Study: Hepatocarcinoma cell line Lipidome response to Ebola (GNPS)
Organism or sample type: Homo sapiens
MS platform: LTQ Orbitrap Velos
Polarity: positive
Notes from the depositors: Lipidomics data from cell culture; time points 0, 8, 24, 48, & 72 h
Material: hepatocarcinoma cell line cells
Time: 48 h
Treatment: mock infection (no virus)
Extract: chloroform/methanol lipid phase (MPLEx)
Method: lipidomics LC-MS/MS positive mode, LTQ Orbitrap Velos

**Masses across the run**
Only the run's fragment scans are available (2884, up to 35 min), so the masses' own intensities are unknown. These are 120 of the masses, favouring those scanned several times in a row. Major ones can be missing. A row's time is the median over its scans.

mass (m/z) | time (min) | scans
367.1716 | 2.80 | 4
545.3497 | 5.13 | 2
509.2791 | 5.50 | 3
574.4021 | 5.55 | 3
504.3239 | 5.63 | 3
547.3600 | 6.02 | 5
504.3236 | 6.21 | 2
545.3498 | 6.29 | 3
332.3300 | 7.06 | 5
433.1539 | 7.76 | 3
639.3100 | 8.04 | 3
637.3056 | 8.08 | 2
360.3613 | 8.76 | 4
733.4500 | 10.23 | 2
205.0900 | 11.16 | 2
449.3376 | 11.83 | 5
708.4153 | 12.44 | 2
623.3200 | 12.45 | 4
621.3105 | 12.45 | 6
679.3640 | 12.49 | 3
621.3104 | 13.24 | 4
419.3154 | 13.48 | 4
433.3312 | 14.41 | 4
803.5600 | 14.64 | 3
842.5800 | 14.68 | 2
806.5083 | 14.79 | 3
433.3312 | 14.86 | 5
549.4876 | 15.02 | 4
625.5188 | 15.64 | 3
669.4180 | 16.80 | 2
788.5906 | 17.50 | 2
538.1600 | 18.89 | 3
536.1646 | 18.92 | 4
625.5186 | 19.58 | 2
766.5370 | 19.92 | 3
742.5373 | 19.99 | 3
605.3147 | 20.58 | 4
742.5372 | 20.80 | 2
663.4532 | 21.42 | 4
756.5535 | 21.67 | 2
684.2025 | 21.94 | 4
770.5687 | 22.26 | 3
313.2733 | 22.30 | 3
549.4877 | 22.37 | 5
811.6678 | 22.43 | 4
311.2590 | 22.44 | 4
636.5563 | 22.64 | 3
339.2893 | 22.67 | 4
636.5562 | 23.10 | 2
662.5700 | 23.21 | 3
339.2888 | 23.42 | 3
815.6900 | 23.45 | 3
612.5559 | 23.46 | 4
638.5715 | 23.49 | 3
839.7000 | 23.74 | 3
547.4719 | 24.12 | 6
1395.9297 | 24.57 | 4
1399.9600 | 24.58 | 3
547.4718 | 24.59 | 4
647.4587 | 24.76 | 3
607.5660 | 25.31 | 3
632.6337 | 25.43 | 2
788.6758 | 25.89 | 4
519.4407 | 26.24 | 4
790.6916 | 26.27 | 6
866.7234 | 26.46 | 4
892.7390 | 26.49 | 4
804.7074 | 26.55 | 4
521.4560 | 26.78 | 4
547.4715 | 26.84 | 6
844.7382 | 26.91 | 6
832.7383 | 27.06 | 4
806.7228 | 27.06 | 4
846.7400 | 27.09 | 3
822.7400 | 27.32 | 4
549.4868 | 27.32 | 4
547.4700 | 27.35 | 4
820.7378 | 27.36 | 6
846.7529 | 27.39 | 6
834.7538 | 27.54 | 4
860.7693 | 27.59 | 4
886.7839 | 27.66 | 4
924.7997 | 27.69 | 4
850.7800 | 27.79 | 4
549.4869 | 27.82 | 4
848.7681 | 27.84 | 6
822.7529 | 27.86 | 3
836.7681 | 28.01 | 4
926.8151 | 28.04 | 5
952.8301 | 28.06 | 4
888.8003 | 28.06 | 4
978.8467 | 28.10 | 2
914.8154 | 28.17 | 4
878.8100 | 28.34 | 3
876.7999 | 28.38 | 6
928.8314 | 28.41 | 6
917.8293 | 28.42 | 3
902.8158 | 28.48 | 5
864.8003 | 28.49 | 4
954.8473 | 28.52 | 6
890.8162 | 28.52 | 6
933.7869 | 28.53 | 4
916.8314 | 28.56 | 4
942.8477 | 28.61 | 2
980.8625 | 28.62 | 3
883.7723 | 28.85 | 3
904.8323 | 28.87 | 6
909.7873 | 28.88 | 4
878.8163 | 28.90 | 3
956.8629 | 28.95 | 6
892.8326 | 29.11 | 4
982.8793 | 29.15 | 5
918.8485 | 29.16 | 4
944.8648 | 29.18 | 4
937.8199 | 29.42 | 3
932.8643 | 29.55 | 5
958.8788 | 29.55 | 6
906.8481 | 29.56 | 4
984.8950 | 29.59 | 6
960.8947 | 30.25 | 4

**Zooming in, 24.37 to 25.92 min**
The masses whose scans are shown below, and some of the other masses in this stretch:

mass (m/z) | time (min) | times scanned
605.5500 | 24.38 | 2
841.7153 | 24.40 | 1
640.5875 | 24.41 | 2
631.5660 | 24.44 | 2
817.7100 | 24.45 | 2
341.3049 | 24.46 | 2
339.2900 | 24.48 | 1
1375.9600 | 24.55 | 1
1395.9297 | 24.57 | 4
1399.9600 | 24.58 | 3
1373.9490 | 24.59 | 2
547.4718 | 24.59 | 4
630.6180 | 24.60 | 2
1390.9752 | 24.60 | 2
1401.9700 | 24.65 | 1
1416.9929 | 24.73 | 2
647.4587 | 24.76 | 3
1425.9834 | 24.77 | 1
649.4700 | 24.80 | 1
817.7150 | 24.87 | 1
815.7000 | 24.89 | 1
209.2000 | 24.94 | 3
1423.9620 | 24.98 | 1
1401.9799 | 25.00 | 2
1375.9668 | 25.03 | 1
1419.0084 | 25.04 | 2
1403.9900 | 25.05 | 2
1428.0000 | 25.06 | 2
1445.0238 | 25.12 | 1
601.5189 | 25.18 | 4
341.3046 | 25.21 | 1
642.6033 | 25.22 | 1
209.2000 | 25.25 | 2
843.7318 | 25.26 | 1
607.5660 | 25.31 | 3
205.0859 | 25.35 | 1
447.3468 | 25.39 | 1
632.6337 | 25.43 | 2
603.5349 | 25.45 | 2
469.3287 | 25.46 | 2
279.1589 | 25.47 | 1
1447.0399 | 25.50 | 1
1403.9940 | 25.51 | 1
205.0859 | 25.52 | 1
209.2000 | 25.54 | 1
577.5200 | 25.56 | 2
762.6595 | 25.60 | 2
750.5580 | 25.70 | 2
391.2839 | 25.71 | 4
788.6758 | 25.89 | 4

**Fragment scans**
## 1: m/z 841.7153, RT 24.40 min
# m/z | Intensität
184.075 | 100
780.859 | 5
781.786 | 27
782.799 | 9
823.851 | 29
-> [M+H]+ of SM 44:2;O2, C49H97N2O6P (rule-based lipid annotation).

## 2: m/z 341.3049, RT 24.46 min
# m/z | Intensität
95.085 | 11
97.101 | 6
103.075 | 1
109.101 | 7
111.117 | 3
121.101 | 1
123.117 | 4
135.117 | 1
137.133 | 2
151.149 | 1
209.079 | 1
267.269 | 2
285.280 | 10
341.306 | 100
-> The ion is C21H41O3+. Likely class: Glycerolipids.
Assigned peaks:
341.306 = C21H41O3+ precursor
285.280 = C18H37O2+ loss of C3H4O
267.269 = C18H35O+ loss of C3H6O2
151.149 = C11H19+ loss of C10H22O3
137.133 = C10H17+
135.117 = C10H15+
123.117 = C9H15+
121.101 = C9H13+
111.117 = C8H15+
109.101 = C8H13+
103.075 = C5H11O2+
97.101 = C7H13+
95.085 = C7H11+

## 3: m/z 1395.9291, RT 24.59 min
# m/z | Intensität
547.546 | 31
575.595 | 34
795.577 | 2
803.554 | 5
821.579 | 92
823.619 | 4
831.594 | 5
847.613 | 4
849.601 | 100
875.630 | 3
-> Best ion formula, uncertain: C75H138NaO17P2+. This scan alone may not settle the call. Much of the strong signal is not assigned to this ion.

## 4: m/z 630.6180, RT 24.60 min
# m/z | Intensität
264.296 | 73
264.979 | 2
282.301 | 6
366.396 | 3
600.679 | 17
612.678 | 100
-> The ion is C42H80NO2+. This scan alone may not settle the call. Much of the strong signal is not assigned to this ion.

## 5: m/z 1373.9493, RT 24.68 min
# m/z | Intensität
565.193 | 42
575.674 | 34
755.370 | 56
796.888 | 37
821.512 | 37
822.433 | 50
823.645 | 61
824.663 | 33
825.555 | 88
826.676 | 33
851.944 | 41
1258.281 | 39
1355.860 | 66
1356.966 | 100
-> Best ion formula, uncertain: C75H139O17P2+. This ion alone may not settle the call. Much of the strong signal is not assigned to this ion.

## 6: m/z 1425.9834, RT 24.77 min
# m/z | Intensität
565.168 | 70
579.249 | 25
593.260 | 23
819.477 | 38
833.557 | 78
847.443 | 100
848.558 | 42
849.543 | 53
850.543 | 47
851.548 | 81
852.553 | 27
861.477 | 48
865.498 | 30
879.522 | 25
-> Best ion formula, uncertain: C77H144NaO17P2+. This scan alone may not settle the call. Much of the strong signal is not assigned to this ion.

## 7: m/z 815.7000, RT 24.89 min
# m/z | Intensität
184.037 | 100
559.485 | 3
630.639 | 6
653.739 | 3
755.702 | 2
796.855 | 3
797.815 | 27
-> Probably SM 42:1;O2, C47H95N2O6P, as [M+H]+.
Assigned peaks:
184.037 = C4H11NO5P+

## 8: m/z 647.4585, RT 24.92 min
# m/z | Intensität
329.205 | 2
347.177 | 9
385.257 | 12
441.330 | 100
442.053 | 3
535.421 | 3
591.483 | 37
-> [M+H]+ of C42H63O3P; best candidate, uncertain: Irgafos 168, CC(C)(C)c1ccc(OP(Oc2ccc(C(C)(C)C)cc2C(C)(C)C)Oc2ccc(C(C)(C)C)cc2C(C)(C)C)c(C(C)(C)C)c1. This scan alone may not settle the call.
Candidates for C42H63O3P [M+H]+, with the chance of each:
Irgafos 168, CC(C)(C)c1ccc(OP(Oc2ccc(C(C)(C)C)cc2C(C)(C)C)Oc2ccc(C(C)(C)C)cc2C(C)(C)C)c(C(C)(C)C)c1 0.65
not listed 0.35
Assigned peaks:
347.177 = C20H28O3P+

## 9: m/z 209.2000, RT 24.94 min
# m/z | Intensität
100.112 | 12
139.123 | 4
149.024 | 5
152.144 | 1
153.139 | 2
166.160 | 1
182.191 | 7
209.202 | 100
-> C13H25N2+; most likely C13H24N2 as [M+H]+. No structure assigned.
Assigned peaks:
209.202 = C13H25N2+ precursor
182.191 = C12H24N+ loss of HCN
166.160 = C11H20N+ loss of C2H5N
153.139 = C9H17N2+ loss of C4H8
152.144 = C10H18N+ loss of C3H7N
139.123 = C8H15N2+ loss of C5H10
100.112 = C6H14N+ loss of C7H11N

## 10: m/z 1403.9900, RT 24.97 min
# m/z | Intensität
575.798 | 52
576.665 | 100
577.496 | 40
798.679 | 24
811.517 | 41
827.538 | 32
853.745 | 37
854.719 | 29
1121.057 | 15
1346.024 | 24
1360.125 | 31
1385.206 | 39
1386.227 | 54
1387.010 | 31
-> Best ion formula, uncertain: C77H145O17P2+. This ion alone may not settle the call. Much of the strong signal is not assigned to this ion.

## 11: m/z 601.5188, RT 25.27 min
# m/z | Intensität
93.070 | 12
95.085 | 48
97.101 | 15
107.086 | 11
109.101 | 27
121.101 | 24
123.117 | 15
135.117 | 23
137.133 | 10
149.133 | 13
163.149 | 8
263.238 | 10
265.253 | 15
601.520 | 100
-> C39H69O4+; most likely C39H70O5 as [M+H-H2O]+. No structure assigned.
Assigned peaks:
601.520 = C39H69O4+ precursor
265.253 = C18H33O+
263.238 = C18H31O+
163.149 = C12H19+
149.133 = C11H17+
137.133 = C10H17+
135.117 = C10H15+
123.117 = C9H15+
121.101 = C9H13+
109.101 = C8H13+
107.086 = C8H11+
97.101 = C7H13+
95.085 = C7H11+
93.070 = C7H9+

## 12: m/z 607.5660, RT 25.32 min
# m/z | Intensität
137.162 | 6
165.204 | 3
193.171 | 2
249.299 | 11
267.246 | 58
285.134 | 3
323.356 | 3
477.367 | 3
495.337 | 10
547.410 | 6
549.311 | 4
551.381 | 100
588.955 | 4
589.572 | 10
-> The ion is C39H75O4+. This scan alone may not settle the call.

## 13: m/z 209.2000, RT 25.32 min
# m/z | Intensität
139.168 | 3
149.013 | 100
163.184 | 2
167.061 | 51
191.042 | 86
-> Best ion formula, uncertain: C13H25N2+. This scan alone may not settle the call. Much of the strong signal is not assigned to this ion.

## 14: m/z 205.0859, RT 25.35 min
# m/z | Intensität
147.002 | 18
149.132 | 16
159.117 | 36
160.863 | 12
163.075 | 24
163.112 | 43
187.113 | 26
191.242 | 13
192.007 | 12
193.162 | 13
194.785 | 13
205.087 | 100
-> Best ion formula, uncertain: C12H13O3+. This scan alone may not settle the call.

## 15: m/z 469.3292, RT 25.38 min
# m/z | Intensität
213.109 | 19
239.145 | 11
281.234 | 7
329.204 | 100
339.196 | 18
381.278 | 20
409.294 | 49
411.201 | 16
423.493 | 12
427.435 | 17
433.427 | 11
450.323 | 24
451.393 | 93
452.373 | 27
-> Best ion formula, uncertain: C28H46NaO4+. This ion alone may not settle the call.

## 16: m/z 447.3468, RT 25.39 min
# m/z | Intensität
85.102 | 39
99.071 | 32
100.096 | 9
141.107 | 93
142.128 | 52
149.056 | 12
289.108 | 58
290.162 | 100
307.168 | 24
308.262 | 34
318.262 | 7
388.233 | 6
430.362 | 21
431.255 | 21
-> Best ion formula, uncertain: C28H47O4+. Much of the strong signal is not assigned to this ion.

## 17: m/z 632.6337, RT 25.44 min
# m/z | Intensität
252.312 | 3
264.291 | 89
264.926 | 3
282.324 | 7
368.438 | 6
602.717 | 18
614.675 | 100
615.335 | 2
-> The ion is C42H82NO2+. This scan alone may not settle the call. Much of the strong signal is not assigned to this ion.

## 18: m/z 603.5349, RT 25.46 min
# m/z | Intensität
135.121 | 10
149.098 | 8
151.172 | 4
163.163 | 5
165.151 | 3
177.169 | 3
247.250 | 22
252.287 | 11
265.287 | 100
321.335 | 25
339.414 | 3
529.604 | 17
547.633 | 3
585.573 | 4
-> Best ion formula, uncertain: C39H71O4+.

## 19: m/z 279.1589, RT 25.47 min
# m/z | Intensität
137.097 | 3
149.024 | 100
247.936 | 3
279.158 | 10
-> C16H23O4+; most likely C16H22O4 as [M+H]+. No structure assigned. Likely class: Benzene and substituted derivatives.
Candidates for C16H22O4 [M+H]+, with the chance of each:
Dibutyl phthalate, CCCCOC(=O)c1ccccc1C(=O)OCCCC 0.27
Octyl hydrogen phthalate, CCCCCCCCOC(=O)c1ccccc1C(=O)O 0.07
Diisobutyl phthalate, CC(C)COC(=O)c1ccccc1C(=O)OCC(C)C 0.06
not listed 0.60
Assigned peaks:
279.158 = C16H23O4+ precursor
149.024 = C8H5O3+ loss of C8H18O

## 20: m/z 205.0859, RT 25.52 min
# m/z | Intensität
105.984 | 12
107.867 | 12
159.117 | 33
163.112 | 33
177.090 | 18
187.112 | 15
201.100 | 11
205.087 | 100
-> Best ion formula, uncertain: C12H13O3+. This scan alone may not settle the call.

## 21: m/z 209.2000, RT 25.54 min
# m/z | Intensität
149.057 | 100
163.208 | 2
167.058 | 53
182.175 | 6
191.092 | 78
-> Best ion formula, uncertain: C13H25N2+. This scan alone may not settle the call. Much of the strong signal is not assigned to this ion.

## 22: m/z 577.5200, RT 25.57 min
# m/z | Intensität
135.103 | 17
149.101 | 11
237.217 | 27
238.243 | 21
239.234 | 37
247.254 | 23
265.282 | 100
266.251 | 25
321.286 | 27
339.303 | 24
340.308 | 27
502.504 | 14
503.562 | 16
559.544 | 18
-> The ion is C37H69O4+. This scan alone may not settle the call. Much of the strong signal is not assigned to this ion.

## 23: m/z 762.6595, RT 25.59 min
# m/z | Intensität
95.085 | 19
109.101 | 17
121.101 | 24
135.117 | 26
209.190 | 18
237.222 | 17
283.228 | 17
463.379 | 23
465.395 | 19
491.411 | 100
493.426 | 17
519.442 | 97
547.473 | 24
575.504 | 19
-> Lipid: TG 44:3 (C47H84O6, [M+NH4]+).
Assigned peaks:
575.504 = C37H67O4+ loss of C10H21NO2
547.473 = C35H63O4+
519.442 = C33H59O4+
493.426 = C31H57O4+
491.411 = C31H55O4+
465.395 = C29H53O4+
463.379 = C29H51O4+
283.228 = C17H31O3+
237.222 = C16H29O+
209.190 = C14H25O+
135.117 = C10H15+
121.101 = C9H13+
109.101 = C8H13+
95.085 = C7H11+

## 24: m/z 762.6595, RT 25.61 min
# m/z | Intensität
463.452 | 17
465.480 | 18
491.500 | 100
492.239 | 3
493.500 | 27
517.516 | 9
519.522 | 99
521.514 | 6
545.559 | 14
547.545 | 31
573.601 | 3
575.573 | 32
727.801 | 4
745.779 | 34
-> The ion is C47H88NO6+. This scan alone may not settle the call.

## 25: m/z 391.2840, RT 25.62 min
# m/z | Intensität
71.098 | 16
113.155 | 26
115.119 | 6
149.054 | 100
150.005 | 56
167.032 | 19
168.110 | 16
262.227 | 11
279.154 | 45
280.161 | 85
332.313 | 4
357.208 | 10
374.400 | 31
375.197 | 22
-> Best ion formula, uncertain: C24H39O4+. Much of the strong signal is not assigned to this ion.

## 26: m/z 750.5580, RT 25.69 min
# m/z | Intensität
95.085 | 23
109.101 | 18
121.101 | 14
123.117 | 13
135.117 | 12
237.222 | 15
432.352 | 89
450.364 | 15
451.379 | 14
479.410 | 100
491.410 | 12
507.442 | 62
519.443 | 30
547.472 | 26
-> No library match. Candidate ion formulas, none certain: C40H82NO7P2+ 0.13. Low-mass fragments fit 135.117 C10H15+, 123.117 C9H15+, 121.101 C9H13+, 109.101 C8H13+, 95.085 C7H11+.

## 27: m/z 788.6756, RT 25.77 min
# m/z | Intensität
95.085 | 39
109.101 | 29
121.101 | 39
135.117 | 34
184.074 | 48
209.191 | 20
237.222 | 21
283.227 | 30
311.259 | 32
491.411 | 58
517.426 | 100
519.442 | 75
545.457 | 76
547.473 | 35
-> Level 3: TG 46:4 | C49H86O6 | [M+NH4]+.
Assigned peaks:
547.473 = C35H63O4+
545.457 = C35H61O4+
519.442 = C33H59O4+
517.426 = C33H57O4+
491.411 = C31H55O4+
311.259 = C19H35O3+
283.227 = C17H31O3+
237.222 = C16H29O+
209.191 = C14H25O+
135.117 = C10H15+
121.101 = C9H13+
109.101 = C8H13+
95.085 = C7H11+

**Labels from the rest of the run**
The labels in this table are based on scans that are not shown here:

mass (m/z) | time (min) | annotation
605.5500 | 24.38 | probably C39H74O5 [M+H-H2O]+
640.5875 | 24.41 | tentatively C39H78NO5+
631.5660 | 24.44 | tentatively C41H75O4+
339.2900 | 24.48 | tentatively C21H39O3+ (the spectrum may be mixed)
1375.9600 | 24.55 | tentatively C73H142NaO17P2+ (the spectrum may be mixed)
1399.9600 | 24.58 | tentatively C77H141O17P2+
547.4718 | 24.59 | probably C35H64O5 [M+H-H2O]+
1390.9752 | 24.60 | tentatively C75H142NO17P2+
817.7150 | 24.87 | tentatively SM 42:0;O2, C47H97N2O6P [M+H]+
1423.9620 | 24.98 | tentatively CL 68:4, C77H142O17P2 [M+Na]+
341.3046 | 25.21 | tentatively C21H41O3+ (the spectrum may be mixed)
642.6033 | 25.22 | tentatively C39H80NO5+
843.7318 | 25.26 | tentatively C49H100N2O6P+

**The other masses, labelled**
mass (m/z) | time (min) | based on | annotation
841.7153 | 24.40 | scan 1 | SM 44:2;O2, C49H97N2O6P [M+H]+
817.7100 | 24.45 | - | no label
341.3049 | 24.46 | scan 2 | C21H41O3+
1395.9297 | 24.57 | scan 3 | tentatively C75H138NaO17P2+ (the spectrum may be mixed)
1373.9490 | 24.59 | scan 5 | tentatively C75H139O17P2+ (the spectrum may be mixed)
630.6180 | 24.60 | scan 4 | probably C42H80NO2+ (the spectrum may be mixed)
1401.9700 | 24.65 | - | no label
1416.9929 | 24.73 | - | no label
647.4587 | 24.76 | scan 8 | tentatively Irgafos 168, C42H63O3P [M+H]+, usually a lab contaminant
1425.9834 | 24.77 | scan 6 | tentatively C77H144NaO17P2+ (the spectrum may be mixed)
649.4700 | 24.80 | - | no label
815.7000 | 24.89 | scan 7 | likely SM 42:1;O2, C47H95N2O6P [M+H]+
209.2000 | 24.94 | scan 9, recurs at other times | probably C13H24N2 [M+H]+ (perhaps background, or a peak's tail)
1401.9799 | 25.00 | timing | probably [M+H]+ of the molecule that gives 1423.9620 (tentatively CL 68:4)
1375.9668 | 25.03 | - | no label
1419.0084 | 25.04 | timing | probably [M+NH4]+ of the molecule that gives 1423.9620 (tentatively CL 68:4)
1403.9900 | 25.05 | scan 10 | tentatively C77H145O17P2+ (the spectrum may be mixed)
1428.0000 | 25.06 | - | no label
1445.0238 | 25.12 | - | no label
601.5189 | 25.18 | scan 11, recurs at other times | probably C39H70O5 [M+H-H2O]+ (perhaps background, or a peak's tail)
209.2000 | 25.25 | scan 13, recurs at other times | tentatively C13H25N2+ (the spectrum may be mixed) (perhaps background, or a peak's tail)
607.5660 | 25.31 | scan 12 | probably C39H75O4+
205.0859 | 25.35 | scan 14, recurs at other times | tentatively C12H13O3+ (perhaps background, or a peak's tail)
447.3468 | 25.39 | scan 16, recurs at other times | tentatively C28H47O4+ (the spectrum may be mixed) (perhaps background, or a peak's tail)
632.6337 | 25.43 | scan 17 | probably C42H82NO2+ (the spectrum may be mixed)
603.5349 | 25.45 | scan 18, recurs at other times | tentatively C39H71O4+ (perhaps background, or a peak's tail)
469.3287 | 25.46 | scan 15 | tentatively C28H46NaO4+
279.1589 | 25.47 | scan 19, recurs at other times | probably C16H22O4 [M+H]+ (perhaps background, or a peak's tail)
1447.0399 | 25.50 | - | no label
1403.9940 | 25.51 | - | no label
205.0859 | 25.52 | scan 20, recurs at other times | tentatively C12H13O3+ (perhaps background, or a peak's tail)
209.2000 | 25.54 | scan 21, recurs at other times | tentatively C13H25N2+ (the spectrum may be mixed) (perhaps background, or a peak's tail)
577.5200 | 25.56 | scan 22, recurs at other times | probably C37H69O4+ (the spectrum may be mixed) (perhaps background, or a peak's tail)
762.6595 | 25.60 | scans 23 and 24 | TG 44:3, C47H84O6 [M+NH4]+
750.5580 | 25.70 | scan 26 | no label
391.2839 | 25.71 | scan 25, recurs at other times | tentatively C24H39O4+ (the spectrum may be mixed) (perhaps background, or a peak's tail)
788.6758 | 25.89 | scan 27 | TG 46:4, C49H86O6 [M+NH4]+

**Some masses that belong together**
- At 24.98 min, 3 masses probably come from one molecule, tentatively CL 68:4 (C77H142O17P2): 1423.9620 [M+Na]+, 1401.9799 [M+H]+ and 1419.0084 [M+NH4]+.